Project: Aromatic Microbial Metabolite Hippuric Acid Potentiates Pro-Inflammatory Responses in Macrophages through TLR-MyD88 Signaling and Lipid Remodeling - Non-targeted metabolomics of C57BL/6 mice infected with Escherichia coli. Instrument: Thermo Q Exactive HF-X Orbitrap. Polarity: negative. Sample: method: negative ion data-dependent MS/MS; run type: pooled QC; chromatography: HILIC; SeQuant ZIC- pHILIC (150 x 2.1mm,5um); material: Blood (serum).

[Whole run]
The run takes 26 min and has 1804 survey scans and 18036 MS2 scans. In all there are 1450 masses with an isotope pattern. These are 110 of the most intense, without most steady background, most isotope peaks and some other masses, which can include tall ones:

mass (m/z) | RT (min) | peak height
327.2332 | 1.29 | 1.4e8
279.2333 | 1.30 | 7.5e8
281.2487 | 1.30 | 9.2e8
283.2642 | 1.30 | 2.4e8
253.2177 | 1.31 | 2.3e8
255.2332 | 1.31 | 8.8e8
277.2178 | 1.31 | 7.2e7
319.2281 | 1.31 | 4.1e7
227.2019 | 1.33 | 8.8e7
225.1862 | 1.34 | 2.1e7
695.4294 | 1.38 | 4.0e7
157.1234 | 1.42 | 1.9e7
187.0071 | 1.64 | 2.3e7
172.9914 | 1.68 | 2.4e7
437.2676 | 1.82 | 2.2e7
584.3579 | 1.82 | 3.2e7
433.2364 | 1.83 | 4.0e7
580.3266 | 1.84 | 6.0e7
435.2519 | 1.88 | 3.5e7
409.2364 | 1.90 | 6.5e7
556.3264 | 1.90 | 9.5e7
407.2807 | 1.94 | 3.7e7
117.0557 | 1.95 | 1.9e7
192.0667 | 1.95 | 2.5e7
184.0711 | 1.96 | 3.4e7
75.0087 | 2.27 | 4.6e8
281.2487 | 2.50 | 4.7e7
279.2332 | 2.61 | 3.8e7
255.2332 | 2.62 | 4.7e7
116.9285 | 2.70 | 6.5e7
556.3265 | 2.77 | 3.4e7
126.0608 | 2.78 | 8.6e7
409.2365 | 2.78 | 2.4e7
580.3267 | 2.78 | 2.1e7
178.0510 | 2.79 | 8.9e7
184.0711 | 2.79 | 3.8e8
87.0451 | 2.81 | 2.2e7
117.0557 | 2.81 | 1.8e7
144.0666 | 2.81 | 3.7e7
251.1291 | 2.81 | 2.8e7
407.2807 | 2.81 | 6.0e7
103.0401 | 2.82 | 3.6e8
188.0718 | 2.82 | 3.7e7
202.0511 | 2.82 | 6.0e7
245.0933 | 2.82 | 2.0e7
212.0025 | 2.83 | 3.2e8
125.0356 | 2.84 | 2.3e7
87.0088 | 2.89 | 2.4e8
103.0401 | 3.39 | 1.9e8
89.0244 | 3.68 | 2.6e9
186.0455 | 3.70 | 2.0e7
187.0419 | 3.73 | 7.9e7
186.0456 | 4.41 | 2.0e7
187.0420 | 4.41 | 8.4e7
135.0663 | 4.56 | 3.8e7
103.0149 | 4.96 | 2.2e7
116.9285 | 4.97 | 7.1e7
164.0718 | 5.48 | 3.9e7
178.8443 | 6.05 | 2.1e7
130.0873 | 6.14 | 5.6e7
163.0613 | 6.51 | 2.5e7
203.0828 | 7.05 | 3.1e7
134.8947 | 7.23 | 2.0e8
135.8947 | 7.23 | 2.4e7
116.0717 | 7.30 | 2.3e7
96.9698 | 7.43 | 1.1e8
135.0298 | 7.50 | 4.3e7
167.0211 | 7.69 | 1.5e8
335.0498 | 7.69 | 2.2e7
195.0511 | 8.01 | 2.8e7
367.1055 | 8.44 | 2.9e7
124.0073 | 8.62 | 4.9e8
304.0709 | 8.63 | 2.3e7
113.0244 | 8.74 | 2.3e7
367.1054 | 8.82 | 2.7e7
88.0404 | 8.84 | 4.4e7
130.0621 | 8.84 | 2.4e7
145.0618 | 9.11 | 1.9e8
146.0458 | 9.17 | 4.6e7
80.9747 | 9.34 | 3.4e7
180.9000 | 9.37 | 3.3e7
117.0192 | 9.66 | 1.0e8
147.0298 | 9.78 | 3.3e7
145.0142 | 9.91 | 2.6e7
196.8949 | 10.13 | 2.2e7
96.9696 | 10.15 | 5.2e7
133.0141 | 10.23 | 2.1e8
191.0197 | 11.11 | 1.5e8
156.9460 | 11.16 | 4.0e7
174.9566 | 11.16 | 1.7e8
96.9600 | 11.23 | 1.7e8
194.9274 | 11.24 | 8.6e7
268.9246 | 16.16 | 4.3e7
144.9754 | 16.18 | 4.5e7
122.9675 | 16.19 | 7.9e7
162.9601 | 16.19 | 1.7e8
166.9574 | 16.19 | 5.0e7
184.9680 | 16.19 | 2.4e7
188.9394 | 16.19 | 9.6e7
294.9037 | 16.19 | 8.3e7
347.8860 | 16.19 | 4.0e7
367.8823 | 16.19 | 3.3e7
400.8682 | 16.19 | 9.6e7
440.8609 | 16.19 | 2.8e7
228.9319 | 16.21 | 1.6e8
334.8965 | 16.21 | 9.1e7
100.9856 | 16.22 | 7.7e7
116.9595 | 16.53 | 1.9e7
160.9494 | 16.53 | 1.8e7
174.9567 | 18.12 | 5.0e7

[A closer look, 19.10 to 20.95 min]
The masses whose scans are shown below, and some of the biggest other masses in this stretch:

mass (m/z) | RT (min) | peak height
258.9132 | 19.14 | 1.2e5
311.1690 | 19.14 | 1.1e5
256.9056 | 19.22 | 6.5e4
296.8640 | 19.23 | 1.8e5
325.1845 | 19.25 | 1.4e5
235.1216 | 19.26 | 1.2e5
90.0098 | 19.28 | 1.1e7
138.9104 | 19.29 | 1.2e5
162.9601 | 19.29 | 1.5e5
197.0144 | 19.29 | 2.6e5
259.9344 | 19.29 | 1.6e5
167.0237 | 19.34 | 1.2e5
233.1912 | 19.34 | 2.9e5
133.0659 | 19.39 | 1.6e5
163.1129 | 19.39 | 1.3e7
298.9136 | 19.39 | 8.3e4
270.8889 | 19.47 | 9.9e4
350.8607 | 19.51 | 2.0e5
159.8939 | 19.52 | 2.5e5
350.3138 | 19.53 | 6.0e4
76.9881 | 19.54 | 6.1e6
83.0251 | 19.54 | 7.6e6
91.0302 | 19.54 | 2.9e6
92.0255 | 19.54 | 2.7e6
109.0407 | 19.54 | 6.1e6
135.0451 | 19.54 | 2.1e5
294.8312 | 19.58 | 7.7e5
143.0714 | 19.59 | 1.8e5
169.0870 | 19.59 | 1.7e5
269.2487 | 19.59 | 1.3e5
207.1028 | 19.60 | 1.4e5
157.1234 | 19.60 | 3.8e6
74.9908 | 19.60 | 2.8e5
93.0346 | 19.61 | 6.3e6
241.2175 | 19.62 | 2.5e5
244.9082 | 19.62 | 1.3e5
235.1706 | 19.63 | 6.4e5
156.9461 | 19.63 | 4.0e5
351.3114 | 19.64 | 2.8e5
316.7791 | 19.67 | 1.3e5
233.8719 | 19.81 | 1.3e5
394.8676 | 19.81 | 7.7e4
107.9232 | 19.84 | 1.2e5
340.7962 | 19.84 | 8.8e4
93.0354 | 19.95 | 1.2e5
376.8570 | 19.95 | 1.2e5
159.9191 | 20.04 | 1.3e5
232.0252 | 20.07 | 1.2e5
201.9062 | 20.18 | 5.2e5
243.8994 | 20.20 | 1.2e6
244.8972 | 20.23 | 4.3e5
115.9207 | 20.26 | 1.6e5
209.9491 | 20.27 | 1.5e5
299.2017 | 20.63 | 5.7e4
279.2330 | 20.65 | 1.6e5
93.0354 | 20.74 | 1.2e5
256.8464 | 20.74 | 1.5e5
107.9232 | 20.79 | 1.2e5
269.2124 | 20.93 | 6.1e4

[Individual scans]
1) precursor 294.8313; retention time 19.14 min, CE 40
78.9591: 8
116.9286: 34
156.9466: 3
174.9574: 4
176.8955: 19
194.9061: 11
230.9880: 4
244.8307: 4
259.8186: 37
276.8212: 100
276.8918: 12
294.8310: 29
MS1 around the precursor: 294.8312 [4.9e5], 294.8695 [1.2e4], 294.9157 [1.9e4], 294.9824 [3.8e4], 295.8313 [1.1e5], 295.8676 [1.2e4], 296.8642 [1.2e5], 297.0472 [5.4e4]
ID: Reads as inorganic or metal-containing ion.

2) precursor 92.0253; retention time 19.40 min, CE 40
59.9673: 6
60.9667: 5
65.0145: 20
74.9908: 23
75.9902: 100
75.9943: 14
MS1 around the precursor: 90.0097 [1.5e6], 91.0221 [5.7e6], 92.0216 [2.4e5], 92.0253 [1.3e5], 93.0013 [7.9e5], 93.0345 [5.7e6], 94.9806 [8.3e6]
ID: Tentative composition C4H2N3-. The call may need more than this one scan. Some main peaks are unassigned, so the spectrum may be mixed. The spectrum may be mixed.

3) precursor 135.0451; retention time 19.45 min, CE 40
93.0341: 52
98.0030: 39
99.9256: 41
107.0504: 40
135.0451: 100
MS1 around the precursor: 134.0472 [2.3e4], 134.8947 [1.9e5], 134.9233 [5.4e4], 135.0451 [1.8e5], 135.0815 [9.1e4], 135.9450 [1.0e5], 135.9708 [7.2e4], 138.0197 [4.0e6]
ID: Ion C8H7O2-, likely [M-H]- of C8H8O2; structure open.
Peak formulas, by exact mass:
93.0341 C6H5O- loss of C2H2O
107.0504 C7H7O- loss of CO
135.0451 C8H7O2- precursor
Chance of each structure for C8H8O2 [M-H]-:
Phenylacetic acid, O=C(O)Cc1ccccc1 0.49
2'-Hydroxyacetophenone, CC(=O)c1ccccc1O 0.08
none of these 0.43

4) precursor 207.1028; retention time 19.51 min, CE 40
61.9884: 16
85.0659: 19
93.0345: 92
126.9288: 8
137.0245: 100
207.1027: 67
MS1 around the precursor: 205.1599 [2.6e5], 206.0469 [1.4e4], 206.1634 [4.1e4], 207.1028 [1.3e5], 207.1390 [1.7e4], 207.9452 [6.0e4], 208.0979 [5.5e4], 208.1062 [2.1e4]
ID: The ion is C12H15O3-. Class: Benzene and substituted derivatives.
Peak formulas, by exact mass:
85.0659 C5H9O-
93.0345 C6H5O-
137.0245 C7H5O3- loss of C5H10
207.1027 C12H15O3- precursor

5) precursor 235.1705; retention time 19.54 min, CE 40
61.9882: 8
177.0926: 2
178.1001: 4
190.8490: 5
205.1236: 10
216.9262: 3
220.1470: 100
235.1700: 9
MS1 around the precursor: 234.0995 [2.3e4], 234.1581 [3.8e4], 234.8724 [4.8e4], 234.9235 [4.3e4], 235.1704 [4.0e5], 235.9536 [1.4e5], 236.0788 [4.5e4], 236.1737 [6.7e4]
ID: Ion C15H23O2-, likely [M-H]- of C15H24O2; structure open. Class: Phenols.
Peak formulas, by exact mass:
205.1236 C13H17O2- loss of C2H6
220.1470 C14H20O2-•
235.1700 C15H23O2- precursor
Chance of each structure for C15H24O2 [M-H]-:
2,6-di-tert-butyl-4-methoxyphenol, COc1cc(C(C)(C)C)c(O)c(C(C)(C)C)c1 0.31
2,5-Di-tert-butyl-4-methoxyphenol, COc1cc(C(C)(C)C)c(O)cc1C(C)(C)C 0.16
none of these 0.53

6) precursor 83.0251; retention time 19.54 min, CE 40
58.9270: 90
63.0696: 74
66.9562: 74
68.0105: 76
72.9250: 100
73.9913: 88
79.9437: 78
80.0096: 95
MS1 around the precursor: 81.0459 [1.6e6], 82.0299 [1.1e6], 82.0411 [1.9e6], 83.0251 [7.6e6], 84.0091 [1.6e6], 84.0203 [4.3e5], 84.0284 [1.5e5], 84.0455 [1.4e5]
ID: Tentative composition C3H3N2O-. Some main peaks are unassigned, so the spectrum may be mixed.

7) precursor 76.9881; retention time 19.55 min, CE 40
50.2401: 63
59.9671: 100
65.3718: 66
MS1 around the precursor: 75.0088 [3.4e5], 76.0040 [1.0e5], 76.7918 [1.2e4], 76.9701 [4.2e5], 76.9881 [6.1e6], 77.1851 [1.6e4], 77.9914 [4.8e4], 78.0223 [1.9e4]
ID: Tentative composition C2H3OS-. What was isolated is the M+2 isotope of that ion.

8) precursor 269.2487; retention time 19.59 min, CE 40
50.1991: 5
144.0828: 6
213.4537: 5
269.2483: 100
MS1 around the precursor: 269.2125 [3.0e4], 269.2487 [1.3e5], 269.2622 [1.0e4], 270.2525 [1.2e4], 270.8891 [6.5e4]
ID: Tentative composition C17H33O2-. A better scan would help confirm this.

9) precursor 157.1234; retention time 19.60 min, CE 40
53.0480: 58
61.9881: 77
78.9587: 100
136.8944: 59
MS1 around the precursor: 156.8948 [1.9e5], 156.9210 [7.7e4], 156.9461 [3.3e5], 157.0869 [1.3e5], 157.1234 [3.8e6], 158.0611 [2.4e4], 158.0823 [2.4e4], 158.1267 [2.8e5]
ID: Tentative composition C9H17O2-. Some main peaks are unassigned, so the spectrum may be mixed.

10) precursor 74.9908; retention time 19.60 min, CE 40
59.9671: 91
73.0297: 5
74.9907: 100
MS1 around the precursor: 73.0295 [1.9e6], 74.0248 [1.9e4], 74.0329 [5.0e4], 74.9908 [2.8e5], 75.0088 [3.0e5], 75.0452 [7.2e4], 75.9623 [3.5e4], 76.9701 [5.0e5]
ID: Ion C2H3OS-, likely [M-H]- of C2H4OS; structure open. The spectrum may be mixed.
Chance of each structure for C2H4OS [M-H]-:
Thioacetic acid, CC(=O)S 0.49
none of these 0.51

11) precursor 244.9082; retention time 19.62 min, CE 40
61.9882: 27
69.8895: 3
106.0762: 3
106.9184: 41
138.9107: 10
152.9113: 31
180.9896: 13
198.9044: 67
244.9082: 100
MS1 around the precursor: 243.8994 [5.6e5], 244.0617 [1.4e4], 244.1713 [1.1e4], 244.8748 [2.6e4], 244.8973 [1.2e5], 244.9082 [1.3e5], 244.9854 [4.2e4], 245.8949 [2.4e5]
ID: Reads as inorganic or metal-containing ion. The spectrum may be mixed.

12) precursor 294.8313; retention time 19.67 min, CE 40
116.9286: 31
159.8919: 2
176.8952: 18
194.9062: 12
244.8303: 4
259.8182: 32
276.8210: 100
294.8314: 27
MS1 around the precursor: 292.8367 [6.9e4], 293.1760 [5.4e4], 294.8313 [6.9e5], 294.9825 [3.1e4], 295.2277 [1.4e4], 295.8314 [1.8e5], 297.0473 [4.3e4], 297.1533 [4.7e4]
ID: Reads as inorganic or metal-containing ion.

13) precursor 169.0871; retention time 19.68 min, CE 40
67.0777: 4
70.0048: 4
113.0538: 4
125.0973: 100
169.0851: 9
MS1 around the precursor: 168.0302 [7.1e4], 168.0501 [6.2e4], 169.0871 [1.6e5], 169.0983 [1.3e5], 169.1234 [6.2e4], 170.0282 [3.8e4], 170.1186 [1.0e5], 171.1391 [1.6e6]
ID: Ion C9H13O3-, likely [M-H]- of C9H14O3; structure open.
Peak formulas, by exact mass:
125.0973 C8H13O- loss of CO2
169.0851 C9H13O3- precursor

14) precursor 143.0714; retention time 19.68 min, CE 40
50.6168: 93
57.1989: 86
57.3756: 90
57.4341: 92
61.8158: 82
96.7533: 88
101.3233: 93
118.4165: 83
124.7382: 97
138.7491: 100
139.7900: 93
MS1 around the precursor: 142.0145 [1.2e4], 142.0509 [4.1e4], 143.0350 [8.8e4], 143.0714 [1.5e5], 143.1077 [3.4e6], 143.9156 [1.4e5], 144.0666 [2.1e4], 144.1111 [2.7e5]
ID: The ion is C7H11O3-. A better scan would help confirm this. The spectrum may be mixed.

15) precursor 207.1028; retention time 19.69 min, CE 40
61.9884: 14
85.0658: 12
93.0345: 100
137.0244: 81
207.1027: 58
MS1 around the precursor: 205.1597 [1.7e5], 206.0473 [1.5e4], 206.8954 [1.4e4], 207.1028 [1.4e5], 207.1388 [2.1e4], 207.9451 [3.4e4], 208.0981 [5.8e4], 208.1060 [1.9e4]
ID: The ion is C12H15O3-. Class: Benzene and substituted derivatives.
Peak formulas, by exact mass:
85.0658 C5H9O-
93.0345 C6H5O-
137.0244 C7H5O3- loss of C5H10
207.1027 C12H15O3- precursor

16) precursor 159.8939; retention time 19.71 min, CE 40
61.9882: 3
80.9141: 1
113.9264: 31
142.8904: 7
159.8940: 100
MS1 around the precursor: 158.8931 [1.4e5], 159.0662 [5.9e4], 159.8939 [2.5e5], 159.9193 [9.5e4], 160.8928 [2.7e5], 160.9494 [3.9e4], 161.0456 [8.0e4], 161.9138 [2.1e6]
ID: Reads as inorganic or metal-containing ion.

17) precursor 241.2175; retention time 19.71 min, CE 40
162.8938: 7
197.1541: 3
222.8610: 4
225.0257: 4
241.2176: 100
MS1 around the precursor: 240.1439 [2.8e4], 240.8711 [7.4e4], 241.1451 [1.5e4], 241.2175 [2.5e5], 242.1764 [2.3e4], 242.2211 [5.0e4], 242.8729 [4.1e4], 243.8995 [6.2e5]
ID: Tentative composition C15H29O2-.

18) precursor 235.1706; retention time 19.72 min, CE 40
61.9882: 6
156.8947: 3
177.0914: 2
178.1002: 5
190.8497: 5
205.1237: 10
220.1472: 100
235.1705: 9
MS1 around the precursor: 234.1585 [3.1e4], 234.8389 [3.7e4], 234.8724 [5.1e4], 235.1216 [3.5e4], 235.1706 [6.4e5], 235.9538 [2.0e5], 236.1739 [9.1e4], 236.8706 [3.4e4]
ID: Ion C15H23O2-, likely [M-H]- of C15H24O2; structure open. Class: Phenols.
Peak formulas, by exact mass:
205.1237 C13H17O2- loss of C2H6
220.1472 C14H20O2-•
235.1705 C15H23O2- precursor
Chance of each structure for C15H24O2 [M-H]-:
2,6-di-tert-butyl-4-methoxyphenol, COc1cc(C(C)(C)C)c(O)c(C(C)(C)C)c1 0.31
2,5-Di-tert-butyl-4-methoxyphenol, COc1cc(C(C)(C)C)c(O)cc1C(C)(C)C 0.16
none of these 0.53

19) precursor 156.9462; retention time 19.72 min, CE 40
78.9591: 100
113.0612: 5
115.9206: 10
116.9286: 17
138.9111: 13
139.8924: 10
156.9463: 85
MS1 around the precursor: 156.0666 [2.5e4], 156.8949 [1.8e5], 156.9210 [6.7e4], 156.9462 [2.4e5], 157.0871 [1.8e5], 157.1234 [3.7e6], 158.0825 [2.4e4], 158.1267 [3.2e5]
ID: Reads as inorganic or metal-containing ion. The spectrum may be mixed.

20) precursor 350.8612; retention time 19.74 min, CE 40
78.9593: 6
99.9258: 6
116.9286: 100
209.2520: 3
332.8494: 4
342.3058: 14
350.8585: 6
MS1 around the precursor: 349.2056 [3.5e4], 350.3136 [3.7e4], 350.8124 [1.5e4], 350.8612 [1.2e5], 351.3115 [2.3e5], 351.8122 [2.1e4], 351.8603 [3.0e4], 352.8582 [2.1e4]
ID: Reads as inorganic or metal-containing ion. The spectrum may be mixed.

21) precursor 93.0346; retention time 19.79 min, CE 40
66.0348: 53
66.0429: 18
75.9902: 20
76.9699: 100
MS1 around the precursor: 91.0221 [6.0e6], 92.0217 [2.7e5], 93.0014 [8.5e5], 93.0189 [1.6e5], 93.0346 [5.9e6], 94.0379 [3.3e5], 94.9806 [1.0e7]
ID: Tentative composition C6H5O-. Some main peaks are unassigned, so the spectrum may be mixed.

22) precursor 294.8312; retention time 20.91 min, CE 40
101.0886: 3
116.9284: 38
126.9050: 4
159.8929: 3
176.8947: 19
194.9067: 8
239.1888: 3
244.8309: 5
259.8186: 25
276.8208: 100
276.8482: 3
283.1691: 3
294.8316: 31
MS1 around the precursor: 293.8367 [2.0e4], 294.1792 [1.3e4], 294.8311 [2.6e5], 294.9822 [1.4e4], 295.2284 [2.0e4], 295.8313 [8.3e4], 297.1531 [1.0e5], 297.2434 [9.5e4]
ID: Reads as inorganic or metal-containing ion.

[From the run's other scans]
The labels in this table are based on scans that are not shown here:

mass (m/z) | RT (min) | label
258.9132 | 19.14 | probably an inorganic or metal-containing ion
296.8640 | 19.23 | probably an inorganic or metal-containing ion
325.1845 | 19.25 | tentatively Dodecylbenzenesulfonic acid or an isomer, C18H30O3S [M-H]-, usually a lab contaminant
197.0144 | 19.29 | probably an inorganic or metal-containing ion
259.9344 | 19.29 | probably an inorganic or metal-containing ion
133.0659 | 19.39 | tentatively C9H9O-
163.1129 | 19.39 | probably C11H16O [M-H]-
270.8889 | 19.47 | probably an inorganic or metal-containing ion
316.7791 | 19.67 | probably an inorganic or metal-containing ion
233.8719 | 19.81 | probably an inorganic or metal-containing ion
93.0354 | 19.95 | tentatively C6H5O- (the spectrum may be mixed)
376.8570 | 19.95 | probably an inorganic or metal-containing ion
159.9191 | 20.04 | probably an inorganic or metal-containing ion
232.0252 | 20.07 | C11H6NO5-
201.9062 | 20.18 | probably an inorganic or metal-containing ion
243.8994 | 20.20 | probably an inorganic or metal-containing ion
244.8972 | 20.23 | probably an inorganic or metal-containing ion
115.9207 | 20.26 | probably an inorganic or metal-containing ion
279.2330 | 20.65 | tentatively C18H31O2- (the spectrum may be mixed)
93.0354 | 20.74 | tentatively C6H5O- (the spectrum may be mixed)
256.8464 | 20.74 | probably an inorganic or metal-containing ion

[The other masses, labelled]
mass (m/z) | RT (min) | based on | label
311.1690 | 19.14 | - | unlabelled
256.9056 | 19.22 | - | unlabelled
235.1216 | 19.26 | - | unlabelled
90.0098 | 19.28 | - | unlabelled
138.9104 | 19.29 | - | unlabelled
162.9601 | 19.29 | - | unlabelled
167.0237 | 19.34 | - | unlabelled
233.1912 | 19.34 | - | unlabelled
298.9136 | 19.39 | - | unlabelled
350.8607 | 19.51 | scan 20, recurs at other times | probably an inorganic or metal-containing ion (perhaps background, or a peak's tail)
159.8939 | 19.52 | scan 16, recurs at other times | probably an inorganic or metal-containing ion (perhaps background, or a peak's tail)
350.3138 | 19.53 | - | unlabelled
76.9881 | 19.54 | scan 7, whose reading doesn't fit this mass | unlabelled
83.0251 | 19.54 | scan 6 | tentatively C3H3N2O- (the spectrum may be mixed)
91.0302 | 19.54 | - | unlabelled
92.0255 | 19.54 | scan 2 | tentatively C4H2N3- (the spectrum may be mixed)
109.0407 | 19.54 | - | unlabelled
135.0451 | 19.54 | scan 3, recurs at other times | probably C8H8O2 [M-H]- (perhaps background, or a peak's tail)
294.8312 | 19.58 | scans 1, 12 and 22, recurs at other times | probably an inorganic or metal-containing ion (perhaps background, or a peak's tail)
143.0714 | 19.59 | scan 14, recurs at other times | probably C7H11O3- (the spectrum may be mixed) (perhaps background, or a peak's tail)
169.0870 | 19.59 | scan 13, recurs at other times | probably C9H14O3 [M-H]- (perhaps background, or a peak's tail)
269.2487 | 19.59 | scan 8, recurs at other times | tentatively C17H33O2- (perhaps background, or a peak's tail)
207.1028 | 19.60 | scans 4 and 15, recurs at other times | C12H15O3- (perhaps background, or a peak's tail)
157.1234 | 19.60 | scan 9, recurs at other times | tentatively C9H17O2- (the spectrum may be mixed) (perhaps background, or a peak's tail)
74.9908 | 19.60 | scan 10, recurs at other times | probably C2H4OS [M-H]- (the spectrum may be mixed) (perhaps background, or a peak's tail)
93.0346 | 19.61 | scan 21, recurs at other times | tentatively C6H5O- (the spectrum may be mixed) (perhaps background, or a peak's tail)
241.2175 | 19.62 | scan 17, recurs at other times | tentatively C15H29O2- (perhaps background, or a peak's tail)
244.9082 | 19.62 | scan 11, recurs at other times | probably an inorganic or metal-containing ion (perhaps background, or a peak's tail)
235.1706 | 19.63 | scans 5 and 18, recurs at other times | probably C15H24O2 [M-H]- (perhaps background, or a peak's tail)
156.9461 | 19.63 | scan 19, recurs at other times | probably an inorganic or metal-containing ion (perhaps background, or a peak's tail)
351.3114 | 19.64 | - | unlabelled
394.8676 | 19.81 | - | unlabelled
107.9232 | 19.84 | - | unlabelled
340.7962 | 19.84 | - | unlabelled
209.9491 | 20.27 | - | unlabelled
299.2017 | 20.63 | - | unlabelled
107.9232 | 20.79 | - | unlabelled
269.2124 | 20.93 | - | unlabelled